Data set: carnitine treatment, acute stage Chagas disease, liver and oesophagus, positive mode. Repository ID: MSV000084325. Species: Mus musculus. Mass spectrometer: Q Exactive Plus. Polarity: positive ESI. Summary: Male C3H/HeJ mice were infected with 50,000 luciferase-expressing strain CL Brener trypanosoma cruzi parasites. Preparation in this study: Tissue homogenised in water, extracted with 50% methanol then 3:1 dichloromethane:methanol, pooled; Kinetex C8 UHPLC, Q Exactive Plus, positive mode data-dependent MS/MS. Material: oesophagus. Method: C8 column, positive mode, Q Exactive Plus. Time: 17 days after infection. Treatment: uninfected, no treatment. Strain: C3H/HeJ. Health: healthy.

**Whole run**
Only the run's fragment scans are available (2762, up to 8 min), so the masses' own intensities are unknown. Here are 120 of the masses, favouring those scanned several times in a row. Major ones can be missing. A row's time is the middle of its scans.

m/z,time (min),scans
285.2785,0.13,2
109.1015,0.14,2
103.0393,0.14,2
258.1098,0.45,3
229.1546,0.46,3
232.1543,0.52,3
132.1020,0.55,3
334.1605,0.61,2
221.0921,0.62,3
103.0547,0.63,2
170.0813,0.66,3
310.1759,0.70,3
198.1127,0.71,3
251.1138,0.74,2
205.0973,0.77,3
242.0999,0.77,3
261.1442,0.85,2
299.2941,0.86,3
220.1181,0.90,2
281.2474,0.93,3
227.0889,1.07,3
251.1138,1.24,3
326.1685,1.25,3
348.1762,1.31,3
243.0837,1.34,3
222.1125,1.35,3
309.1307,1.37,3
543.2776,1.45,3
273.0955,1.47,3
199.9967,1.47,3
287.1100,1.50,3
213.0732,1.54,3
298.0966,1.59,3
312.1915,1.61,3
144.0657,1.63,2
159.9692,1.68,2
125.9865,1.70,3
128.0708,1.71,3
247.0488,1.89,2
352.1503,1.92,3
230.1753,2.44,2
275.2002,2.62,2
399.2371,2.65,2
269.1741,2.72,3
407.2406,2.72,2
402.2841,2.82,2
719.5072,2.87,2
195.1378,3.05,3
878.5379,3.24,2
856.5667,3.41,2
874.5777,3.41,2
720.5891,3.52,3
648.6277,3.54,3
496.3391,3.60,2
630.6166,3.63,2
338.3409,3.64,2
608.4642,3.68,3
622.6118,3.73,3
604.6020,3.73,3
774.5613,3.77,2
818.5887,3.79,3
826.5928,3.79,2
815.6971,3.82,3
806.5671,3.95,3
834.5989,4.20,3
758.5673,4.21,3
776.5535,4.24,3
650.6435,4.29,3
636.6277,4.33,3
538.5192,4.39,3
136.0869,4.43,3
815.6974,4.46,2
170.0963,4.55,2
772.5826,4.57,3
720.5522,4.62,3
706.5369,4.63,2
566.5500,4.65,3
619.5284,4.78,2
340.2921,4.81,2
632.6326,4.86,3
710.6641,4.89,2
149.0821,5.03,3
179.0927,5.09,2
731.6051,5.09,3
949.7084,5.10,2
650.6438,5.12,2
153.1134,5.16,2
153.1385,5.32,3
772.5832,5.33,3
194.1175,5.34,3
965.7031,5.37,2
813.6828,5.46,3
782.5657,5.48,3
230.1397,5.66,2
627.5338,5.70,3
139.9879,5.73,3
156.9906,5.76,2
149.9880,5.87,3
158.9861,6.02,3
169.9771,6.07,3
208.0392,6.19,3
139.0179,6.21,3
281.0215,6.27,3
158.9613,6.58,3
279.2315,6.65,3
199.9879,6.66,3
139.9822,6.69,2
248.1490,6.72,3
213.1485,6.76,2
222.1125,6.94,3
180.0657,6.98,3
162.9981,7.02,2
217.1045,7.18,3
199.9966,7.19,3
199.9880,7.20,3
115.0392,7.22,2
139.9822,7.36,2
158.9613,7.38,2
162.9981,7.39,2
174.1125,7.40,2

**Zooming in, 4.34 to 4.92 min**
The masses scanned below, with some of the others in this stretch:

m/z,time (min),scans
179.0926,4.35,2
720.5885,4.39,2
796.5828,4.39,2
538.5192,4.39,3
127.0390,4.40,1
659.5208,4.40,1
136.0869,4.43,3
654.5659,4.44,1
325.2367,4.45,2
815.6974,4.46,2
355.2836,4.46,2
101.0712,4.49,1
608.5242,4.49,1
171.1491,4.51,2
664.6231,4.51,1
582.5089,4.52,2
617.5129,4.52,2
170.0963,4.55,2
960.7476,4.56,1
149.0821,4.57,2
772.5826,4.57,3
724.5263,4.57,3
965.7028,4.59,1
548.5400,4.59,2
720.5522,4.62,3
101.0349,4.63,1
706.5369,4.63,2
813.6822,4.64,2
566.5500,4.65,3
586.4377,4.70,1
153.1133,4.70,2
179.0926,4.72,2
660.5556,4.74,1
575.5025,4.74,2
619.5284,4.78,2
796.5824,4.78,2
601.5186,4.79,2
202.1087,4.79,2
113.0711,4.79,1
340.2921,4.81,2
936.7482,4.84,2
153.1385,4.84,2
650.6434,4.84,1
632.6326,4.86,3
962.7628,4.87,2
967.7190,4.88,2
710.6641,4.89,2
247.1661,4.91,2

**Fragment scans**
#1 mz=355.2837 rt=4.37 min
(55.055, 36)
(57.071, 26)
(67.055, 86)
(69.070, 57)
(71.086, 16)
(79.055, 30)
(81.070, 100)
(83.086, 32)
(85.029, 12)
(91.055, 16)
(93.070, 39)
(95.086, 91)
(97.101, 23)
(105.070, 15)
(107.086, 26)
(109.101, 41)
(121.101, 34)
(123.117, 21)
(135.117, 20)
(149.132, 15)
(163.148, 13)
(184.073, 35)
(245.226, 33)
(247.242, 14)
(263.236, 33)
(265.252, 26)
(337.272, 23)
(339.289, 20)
Fragments with one fitting formula: 163.148 C12H19+, 149.132 C11H17+, 135.117 C10H15+, 123.117 C9H15+, 109.101 C8H13+, 107.086 C8H11+, 105.070 C8H9+, 97.101 C7H13+, 95.086 C7H11+, 93.070 C7H9+, 91.055 C7H7+, 85.029 C4H5O2+, 83.086 C6H11+, 81.070 C6H9+, 79.055 C6H7+, 71.086 C5H11+, 69.070 C5H9+, 67.055 C5H7+, 57.071 C4H9+, 55.055 C4H7+.

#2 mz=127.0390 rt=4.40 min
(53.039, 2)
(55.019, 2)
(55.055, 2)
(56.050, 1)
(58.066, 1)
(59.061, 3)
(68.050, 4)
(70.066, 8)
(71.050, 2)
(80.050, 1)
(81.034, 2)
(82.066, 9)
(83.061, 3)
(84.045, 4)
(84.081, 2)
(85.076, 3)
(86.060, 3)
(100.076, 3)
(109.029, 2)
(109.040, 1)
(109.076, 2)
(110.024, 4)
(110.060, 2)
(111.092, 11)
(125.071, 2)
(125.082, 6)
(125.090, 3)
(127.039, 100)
Precursor loses H2O to 109.029, CH2O2 to 81.034, C2H2O3 to 53.039. Fragments with one fitting formula: 109.029 C6H5O2+, 81.034 C5H5O+, 71.050 C4H7O+, 55.055 C4H7+, 55.019 C3H3O+, 53.039 C4H5+.

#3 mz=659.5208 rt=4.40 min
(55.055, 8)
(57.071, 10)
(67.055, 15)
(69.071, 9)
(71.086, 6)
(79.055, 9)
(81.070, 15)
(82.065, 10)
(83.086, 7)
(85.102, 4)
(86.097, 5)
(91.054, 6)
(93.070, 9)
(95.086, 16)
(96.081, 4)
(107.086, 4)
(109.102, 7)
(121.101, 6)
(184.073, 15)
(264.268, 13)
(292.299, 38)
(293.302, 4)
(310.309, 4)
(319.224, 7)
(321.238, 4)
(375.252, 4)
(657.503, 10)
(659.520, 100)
Fragments with one fitting formula: 109.102 C8H13+, 107.086 C8H11+, 96.081 C6H10N+, 95.086 C7H11+, 93.070 C7H9+, 91.054 C7H7+, 86.097 C5H12N+, 85.102 C6H13+, 83.086 C6H11+, 82.065 C5H8N+, 81.070 C6H9+, 79.055 C6H7+, 71.086 C5H11+, 69.071 C5H9+, 67.055 C5H7+, 57.071 C4H9+, 55.055 C4H7+.

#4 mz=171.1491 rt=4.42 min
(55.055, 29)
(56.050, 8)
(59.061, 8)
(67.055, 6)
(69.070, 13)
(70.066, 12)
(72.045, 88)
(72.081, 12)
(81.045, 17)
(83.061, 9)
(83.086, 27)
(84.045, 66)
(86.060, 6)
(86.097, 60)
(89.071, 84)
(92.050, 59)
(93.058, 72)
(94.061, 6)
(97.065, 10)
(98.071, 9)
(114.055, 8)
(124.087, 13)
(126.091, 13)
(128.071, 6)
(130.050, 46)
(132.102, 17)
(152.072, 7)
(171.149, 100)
Ion formula probably C9H19N2O+.
Peaks: 171.149: C9H19N2O+ (precursor); 126.091: C7H12NO+; 97.065: C6H9O+; 93.058: C6H7N+•; 92.050: C6H6N+; 89.071: C3H9N2O+; 86.097: C5H12N+; 86.060: C4H8NO+; 84.045: C4H6NO+; 83.086: C6H11+; 83.061: C4H7N2+; 81.045: C4H5N2+; 72.081: C4H10N+; 72.045: C3H6NO+; 70.066: C4H8N+; 69.070: C5H9+; 67.055: C5H7+; 59.061: C2H7N2+; 56.050: C3H6N+; 55.055: C4H7+

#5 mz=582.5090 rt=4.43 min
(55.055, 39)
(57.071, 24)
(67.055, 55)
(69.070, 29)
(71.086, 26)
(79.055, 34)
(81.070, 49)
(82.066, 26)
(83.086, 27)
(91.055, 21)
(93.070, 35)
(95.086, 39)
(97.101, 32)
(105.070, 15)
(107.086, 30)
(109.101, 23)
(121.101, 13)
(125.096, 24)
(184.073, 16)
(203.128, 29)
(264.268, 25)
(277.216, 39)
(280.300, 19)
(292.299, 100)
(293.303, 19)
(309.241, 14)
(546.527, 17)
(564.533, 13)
Fragments with one fitting formula: 109.101 C8H13+, 107.086 C8H11+, 105.070 C8H9+, 97.101 C7H13+, 95.086 C7H11+, 93.070 C7H9+, 91.055 C7H7+, 83.086 C6H11+, 82.066 C5H8N+, 81.070 C6H9+, 79.055 C6H7+, 71.086 C5H11+, 69.070 C5H9+, 67.055 C5H7+, 57.071 C4H9+, 55.055 C4H7+.

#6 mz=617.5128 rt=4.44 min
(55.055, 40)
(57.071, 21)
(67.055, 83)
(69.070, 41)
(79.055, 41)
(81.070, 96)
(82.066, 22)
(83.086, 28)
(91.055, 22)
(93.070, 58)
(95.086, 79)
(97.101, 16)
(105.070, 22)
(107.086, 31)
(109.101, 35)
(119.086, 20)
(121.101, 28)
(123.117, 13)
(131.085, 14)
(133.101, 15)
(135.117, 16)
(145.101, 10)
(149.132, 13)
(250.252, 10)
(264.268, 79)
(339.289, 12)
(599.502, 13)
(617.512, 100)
Ion C39H69O5+, likely [M+H]+ of C39H68O5; structure open.
Peaks: 617.512: C39H69O5+ (precursor); 339.289: C21H39O3+; 149.132: C11H17+; 145.101: C11H13+; 135.117: C10H15+; 133.101: C10H13+; 131.085: C10H11+; 123.117: C9H15+; 119.086: C9H11+; 109.101: C8H13+; 107.086: C8H11+; 105.070: C8H9+; 97.101: C7H13+; 95.086: C7H11+; 93.070: C7H9+; 91.055: C7H7+; 83.086: C6H11+; 81.070: C6H9+; 79.055: C6H7+; 69.070: C5H9+; 67.055: C5H7+; 57.071: C4H9+; 55.055: C4H7+

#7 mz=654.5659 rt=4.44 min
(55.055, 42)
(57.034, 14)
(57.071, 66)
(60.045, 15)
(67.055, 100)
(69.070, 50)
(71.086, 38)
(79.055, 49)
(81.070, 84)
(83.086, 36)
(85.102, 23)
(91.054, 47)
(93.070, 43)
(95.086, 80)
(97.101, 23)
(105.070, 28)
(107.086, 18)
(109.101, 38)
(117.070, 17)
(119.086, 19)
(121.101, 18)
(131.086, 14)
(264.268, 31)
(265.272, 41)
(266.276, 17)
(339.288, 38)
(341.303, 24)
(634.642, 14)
Ion formula probably C39H76NO6+.
Peaks: 131.086: C10H11+; 119.086: C9H11+; 117.070: C9H9+; 109.101: C8H13+; 107.086: C8H11+; 105.070: C8H9+; 97.101: C7H13+; 95.086: C7H11+; 93.070: C7H9+; 91.054: C7H7+; 85.102: C6H13+; 83.086: C6H11+; 81.070: C6H9+; 79.055: C6H7+; 71.086: C5H11+; 69.070: C5H9+; 67.055: C5H7+; 57.071: C4H9+; 57.034: C3H5O+; 55.055: C4H7+

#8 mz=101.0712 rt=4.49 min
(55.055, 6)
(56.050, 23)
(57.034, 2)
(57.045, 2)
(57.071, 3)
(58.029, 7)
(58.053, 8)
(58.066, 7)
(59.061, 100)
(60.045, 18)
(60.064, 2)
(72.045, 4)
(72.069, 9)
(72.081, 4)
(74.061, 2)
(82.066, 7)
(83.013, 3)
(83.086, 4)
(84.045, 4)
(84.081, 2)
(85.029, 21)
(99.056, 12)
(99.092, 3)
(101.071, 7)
Ion C4H9N2O+, likely [M+H]+ of C4H8N2O; structure open.
Peaks: 101.071: C4H9N2O+ (precursor); 72.045: C3H6NO+; 60.045: C2H6NO+; 59.061: C2H7N2+; 58.066: C3H8N+; 58.029: C2H4NO+; 56.050: C3H6N+

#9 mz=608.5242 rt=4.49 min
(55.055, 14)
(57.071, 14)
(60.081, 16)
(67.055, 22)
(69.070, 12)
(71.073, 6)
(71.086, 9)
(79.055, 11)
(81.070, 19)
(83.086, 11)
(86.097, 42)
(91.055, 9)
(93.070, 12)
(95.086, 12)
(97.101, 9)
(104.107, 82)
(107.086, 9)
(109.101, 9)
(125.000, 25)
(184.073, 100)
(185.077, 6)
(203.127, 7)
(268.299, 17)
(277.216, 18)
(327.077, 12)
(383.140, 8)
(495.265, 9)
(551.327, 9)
Fragments with one fitting formula: 109.101 C8H13+, 107.086 C8H11+, 104.107 C5H14NO+, 97.101 C7H13+, 95.086 C7H11+, 93.070 C7H9+, 91.055 C7H7+, 86.097 C5H12N+, 83.086 C6H11+, 81.070 C6H9+, 79.055 C6H7+, 71.086 C5H11+, 69.070 C5H9+, 67.055 C5H7+, 60.081 C3H10N+, 57.071 C4H9+, 55.055 C4H7+.

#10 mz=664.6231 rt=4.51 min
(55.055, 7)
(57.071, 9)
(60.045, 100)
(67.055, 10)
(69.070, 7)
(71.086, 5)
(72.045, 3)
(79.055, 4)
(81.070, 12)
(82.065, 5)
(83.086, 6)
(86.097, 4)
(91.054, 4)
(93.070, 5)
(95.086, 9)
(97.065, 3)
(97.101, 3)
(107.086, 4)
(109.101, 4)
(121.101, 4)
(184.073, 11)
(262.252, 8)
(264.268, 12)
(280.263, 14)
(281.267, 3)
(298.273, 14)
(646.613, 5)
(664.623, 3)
Tentatively the lipid Cer 42:2;O3 (C42H81NO4, [M+H]+).
Peaks: 664.623: C42H82NO4+ (precursor); 646.613: C42H80NO3+; 280.263: C18H34NO+; 109.101: C8H13+; 107.086: C8H11+; 95.086: C7H11+; 93.070: C7H9+; 86.097: C5H12N+; 83.086: C6H11+; 82.065: C5H8N+; 81.070: C6H9+; 79.055: C6H7+; 71.086: C5H11+; 69.070: C5H9+; 67.055: C5H7+; 60.045: C2H6NO+; 57.071: C4H9+; 55.055: C4H7+

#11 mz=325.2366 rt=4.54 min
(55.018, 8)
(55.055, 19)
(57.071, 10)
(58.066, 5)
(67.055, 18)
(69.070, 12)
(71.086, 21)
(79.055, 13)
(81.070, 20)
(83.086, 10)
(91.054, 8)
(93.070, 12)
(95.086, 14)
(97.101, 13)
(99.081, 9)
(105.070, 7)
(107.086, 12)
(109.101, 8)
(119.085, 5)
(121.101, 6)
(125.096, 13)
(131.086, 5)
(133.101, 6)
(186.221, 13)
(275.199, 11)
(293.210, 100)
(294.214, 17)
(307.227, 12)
Tentatively the lipid FA 18:3;O2 methyl ester (C19H32O4, [M+H]+).
Peaks: 307.227: C19H31O3+; 293.210: C18H29O3+; 133.101: C10H13+; 131.086: C10H11+; 125.096: C8H13O+; 119.085: C9H11+; 109.101: C8H13+; 107.086: C8H11+; 105.070: C8H9+; 99.081: C6H11O+; 97.101: C7H13+; 95.086: C7H11+; 93.070: C7H9+; 91.054: C7H7+; 83.086: C6H11+; 81.070: C6H9+; 79.055: C6H7+; 71.086: C5H11+; 69.070: C5H9+; 67.055: C5H7+; 57.071: C4H9+; 55.055: C4H7+; 55.018: C3H3O+

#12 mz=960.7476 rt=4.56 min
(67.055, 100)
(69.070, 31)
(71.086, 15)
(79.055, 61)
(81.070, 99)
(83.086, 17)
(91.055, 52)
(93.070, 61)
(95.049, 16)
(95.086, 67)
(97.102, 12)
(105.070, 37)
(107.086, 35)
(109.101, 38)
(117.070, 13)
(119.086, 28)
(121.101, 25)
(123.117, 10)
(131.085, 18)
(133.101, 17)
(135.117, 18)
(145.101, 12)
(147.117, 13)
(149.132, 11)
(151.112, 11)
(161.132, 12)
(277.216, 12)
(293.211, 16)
Fragments with one fitting formula: 161.132 C12H17+, 149.132 C11H17+, 147.117 C11H15+, 145.101 C11H13+, 135.117 C10H15+, 133.101 C10H13+, 131.085 C10H11+, 123.117 C9H15+, 119.086 C9H11+, 117.070 C9H9+, 109.101 C8H13+, 107.086 C8H11+, 105.070 C8H9+, 97.102 C7H13+, 95.086 C7H11+, 95.049 C6H7O+, 93.070 C7H9+, 91.055 C7H7+, 83.086 C6H11+, 81.070 C6H9+, 79.055 C6H7+, 71.086 C5H11+, 69.070 C5H9+, 67.055 C5H7+.

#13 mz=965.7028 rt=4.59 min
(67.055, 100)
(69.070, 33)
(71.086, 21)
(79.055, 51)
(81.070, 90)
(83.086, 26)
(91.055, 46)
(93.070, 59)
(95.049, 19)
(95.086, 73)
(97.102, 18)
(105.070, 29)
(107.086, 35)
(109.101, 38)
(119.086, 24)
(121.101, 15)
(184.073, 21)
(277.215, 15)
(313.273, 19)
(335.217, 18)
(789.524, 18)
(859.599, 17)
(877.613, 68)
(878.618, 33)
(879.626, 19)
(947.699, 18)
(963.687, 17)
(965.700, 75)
Fragments with one fitting formula: 119.086 C9H11+, 109.101 C8H13+, 107.086 C8H11+, 105.070 C8H9+, 97.102 C7H13+, 95.086 C7H11+, 95.049 C6H7O+, 93.070 C7H9+, 91.055 C7H7+, 83.086 C6H11+, 81.070 C6H9+, 79.055 C6H7+, 71.086 C5H11+, 69.070 C5H9+, 67.055 C5H7+.

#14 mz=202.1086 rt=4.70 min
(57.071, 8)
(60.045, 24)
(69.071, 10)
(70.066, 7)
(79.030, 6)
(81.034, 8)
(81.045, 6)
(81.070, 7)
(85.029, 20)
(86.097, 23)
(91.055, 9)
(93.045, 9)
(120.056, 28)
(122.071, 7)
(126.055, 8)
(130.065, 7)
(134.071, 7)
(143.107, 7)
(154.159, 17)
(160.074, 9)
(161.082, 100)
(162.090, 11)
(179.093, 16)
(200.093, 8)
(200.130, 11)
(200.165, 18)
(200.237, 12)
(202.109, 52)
Ion formula probably C10H12N5+. This scan alone may not settle the call.

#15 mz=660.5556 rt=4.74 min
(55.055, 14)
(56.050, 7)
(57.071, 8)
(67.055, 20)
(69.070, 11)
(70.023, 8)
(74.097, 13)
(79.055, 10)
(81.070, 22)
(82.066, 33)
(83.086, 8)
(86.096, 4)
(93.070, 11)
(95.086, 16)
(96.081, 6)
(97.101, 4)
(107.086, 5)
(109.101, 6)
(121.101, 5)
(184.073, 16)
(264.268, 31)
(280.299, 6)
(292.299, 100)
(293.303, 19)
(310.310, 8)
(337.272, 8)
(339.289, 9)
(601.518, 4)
Fragments with one fitting formula: 109.101 C8H13+, 107.086 C8H11+, 96.081 C6H10N+, 95.086 C7H11+, 93.070 C7H9+, 83.086 C6H11+, 82.066 C5H8N+, 81.070 C6H9+, 79.055 C6H7+, 74.097 C4H12N+, 69.070 C5H9+, 67.055 C5H7+, 57.071 C4H9+, 56.050 C3H6N+, 55.055 C4H7+.

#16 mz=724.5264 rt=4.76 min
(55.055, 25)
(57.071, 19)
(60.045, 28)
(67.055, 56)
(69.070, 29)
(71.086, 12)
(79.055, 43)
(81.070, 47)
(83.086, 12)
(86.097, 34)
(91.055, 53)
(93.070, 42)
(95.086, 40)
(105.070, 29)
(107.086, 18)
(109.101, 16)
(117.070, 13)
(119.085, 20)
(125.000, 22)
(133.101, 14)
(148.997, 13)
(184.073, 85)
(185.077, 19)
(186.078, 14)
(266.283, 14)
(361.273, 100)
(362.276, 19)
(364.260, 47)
Composition C41H75NO7P+; not identified further. Class: Glycerophospholipids.
Peaks: 364.260: C22H36O4+•; 184.073: C5H15NO4P+; 133.101: C10H13+; 125.000: C2H6O4P+; 119.085: C9H11+; 117.070: C9H9+; 109.101: C8H13+; 107.086: C8H11+; 105.070: C8H9+; 95.086: C7H11+; 93.070: C7H9+; 91.055: C7H7+; 86.097: C5H12N+; 83.086: C6H11+; 81.070: C6H9+; 79.055: C6H7+; 71.086: C5H11+; 69.070: C5H9+; 67.055: C5H7+; 60.045: C2H6NO+; 57.071: C4H9+; 55.055: C4H7+

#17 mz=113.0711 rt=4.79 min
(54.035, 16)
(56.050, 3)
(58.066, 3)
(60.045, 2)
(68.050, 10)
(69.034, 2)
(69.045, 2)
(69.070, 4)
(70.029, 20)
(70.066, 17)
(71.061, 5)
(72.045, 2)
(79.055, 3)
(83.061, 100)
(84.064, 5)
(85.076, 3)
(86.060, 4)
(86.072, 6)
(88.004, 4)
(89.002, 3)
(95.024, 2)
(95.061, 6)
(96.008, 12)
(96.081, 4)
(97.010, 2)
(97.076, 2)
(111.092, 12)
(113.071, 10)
Ion C5H9N2O+, likely [M+H]+ of C5H8N2O; structure open.
Peaks: 113.071: C5H9N2O+ (precursor); 95.061: C5H7N2+; 83.061: C4H7N2+; 71.061: C3H7N2+; 70.066: C4H8N+; 70.029: C3H4NO+; 68.050: C4H6N+; 54.035: C3H4N+

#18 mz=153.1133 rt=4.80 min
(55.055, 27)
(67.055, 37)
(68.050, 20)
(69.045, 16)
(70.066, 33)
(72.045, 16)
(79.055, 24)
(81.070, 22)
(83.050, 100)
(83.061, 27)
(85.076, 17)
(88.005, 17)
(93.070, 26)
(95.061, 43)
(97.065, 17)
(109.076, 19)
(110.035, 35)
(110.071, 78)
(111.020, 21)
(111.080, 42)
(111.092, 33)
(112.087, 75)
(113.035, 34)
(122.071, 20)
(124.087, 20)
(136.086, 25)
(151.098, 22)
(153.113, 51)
Composition C7H13N4+; not identified further.
Peaks: 153.113: C7H13N4+ (precursor); 136.086: C7H10N3+; 124.087: C6H10N3+; 122.071: C6H8N3+; 112.087: C5H10N3+; 111.092: C6H11N2+; 110.071: C5H8N3+; 109.076: C6H9N2+; 95.061: C5H7N2+; 85.076: C4H9N2+; 83.061: C4H7N2+; 70.066: C4H8N+; 69.045: C3H5N2+; 68.050: C4H6N+; 67.055: C5H7+; 55.055: C4H7+

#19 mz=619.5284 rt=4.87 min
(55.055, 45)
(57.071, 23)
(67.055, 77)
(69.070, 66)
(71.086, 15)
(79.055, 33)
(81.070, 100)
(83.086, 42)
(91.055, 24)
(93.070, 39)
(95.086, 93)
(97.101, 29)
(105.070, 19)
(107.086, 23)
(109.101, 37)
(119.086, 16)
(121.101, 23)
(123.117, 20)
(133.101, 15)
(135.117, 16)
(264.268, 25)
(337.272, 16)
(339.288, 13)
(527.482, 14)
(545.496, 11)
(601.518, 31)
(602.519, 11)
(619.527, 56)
Ion C39H71O5+, likely [M+H]+ of C39H70O5; structure open.
Peaks: 619.527: C39H71O5+ (precursor); 601.518: C39H69O4+; 527.482: C36H63O2+; 135.117: C10H15+; 133.101: C10H13+; 123.117: C9H15+; 119.086: C9H11+; 109.101: C8H13+; 107.086: C8H11+; 105.070: C8H9+; 97.101: C7H13+; 95.086: C7H11+; 93.070: C7H9+; 91.055: C7H7+; 83.086: C6H11+; 81.070: C6H9+; 79.055: C6H7+; 71.086: C5H11+; 69.070: C5H9+; 67.055: C5H7+; 57.071: C4H9+; 55.055: C4H7+

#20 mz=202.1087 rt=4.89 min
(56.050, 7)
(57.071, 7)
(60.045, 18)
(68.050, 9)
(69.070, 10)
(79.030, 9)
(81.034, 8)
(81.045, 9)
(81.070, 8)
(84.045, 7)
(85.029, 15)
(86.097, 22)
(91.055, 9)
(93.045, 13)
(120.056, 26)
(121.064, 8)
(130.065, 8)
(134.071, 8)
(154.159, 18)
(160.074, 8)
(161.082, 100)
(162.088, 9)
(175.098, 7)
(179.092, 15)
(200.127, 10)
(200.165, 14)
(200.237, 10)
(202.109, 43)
Ion formula probably C10H12N5+. This scan alone may not settle the call.
Peaks: 202.109: C10H12N5+ (precursor); 175.098: C9H11N4+; 161.082: C8H9N4+; 134.071: C7H8N3+; 120.056: C6H6N3+; 93.045: C5H5N2+; 91.055: C7H7+; 81.070: C6H9+; 81.045: C4H5N2+; 79.030: C4H3N2+; 69.070: C5H9+; 68.050: C4H6N+; 57.071: C4H9+; 56.050: C3H6N+

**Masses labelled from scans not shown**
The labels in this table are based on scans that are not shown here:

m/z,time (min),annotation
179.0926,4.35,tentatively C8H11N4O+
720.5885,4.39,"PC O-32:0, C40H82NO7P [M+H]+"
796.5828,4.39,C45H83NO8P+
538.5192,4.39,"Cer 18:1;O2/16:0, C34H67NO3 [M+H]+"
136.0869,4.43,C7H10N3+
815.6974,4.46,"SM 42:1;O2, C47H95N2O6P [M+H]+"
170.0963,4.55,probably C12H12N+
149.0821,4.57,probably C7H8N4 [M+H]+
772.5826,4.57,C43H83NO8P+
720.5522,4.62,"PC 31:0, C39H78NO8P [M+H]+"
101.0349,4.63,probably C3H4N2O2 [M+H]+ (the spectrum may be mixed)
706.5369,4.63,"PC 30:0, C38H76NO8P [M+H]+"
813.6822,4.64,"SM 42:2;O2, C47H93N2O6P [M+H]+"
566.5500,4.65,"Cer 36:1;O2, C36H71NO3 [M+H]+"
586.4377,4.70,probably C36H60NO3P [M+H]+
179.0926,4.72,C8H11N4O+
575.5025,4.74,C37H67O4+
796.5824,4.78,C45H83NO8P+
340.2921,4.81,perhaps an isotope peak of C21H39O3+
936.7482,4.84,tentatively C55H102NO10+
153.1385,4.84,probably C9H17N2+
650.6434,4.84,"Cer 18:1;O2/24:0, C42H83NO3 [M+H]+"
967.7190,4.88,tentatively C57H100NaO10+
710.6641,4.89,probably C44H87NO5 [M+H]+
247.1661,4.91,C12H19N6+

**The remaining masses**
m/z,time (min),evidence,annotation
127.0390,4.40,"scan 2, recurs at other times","unknown (perhaps background, or a peak's tail)"
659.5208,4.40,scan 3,unknown
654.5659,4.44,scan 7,tentatively C39H76NO6+
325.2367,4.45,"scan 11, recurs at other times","tentatively FA 18:3;O2 methyl ester, C19H32O4 [M+H]+ (perhaps background, or a peak's tail)"
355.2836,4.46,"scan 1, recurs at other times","unknown (perhaps background, or a peak's tail)"
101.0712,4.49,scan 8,probably C4H8N2O [M+H]+
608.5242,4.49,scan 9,unknown
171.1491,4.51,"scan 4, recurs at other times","tentatively C9H19N2O+ (perhaps background, or a peak's tail)"
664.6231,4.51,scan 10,"tentatively Cer 42:2;O3, C42H81NO4 [M+H]+"
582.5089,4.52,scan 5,unknown
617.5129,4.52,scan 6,probably C39H68O5 [M+H]+
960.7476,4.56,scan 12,unknown
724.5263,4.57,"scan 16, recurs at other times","C41H75NO7P+ (perhaps background, or a peak's tail)"
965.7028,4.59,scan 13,unknown
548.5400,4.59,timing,probably [M+H-H2O]+ of the molecule that gives 566.5500 (Cer 36:1;O2)
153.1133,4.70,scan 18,C7H13N4+
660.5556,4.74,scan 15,unknown
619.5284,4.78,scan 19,probably C39H70O5 [M+H]+
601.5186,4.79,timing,probably [M+H-H2O]+ of the molecule that gives 619.5284 (C39H70O5)
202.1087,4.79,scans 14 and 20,tentatively C10H12N5+
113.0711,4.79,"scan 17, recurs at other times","probably C5H8N2O [M+H]+ (perhaps background, or a peak's tail)"
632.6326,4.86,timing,probably [M+H-H2O]+ of the molecule that gives 650.6434 (Cer 18:1;O2/24:0)
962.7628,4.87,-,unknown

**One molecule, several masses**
- At 4.65 min, 2 masses probably come from one molecule, Cer 36:1;O2 (C36H71NO3): 566.5500 [M+H]+ and 548.5400 [M+H-H2O]+.
- At 4.78 min, 2 masses probably come from one molecule, C39H70O5: 619.5284 [M+H]+ and 601.5186 [M+H-H2O]+.
- At 4.84 min, 2 masses probably come from one molecule, Cer 18:1;O2/24:0 (C42H83NO3): 650.6434 [M+H]+ and 632.6326 [M+H-H2O]+.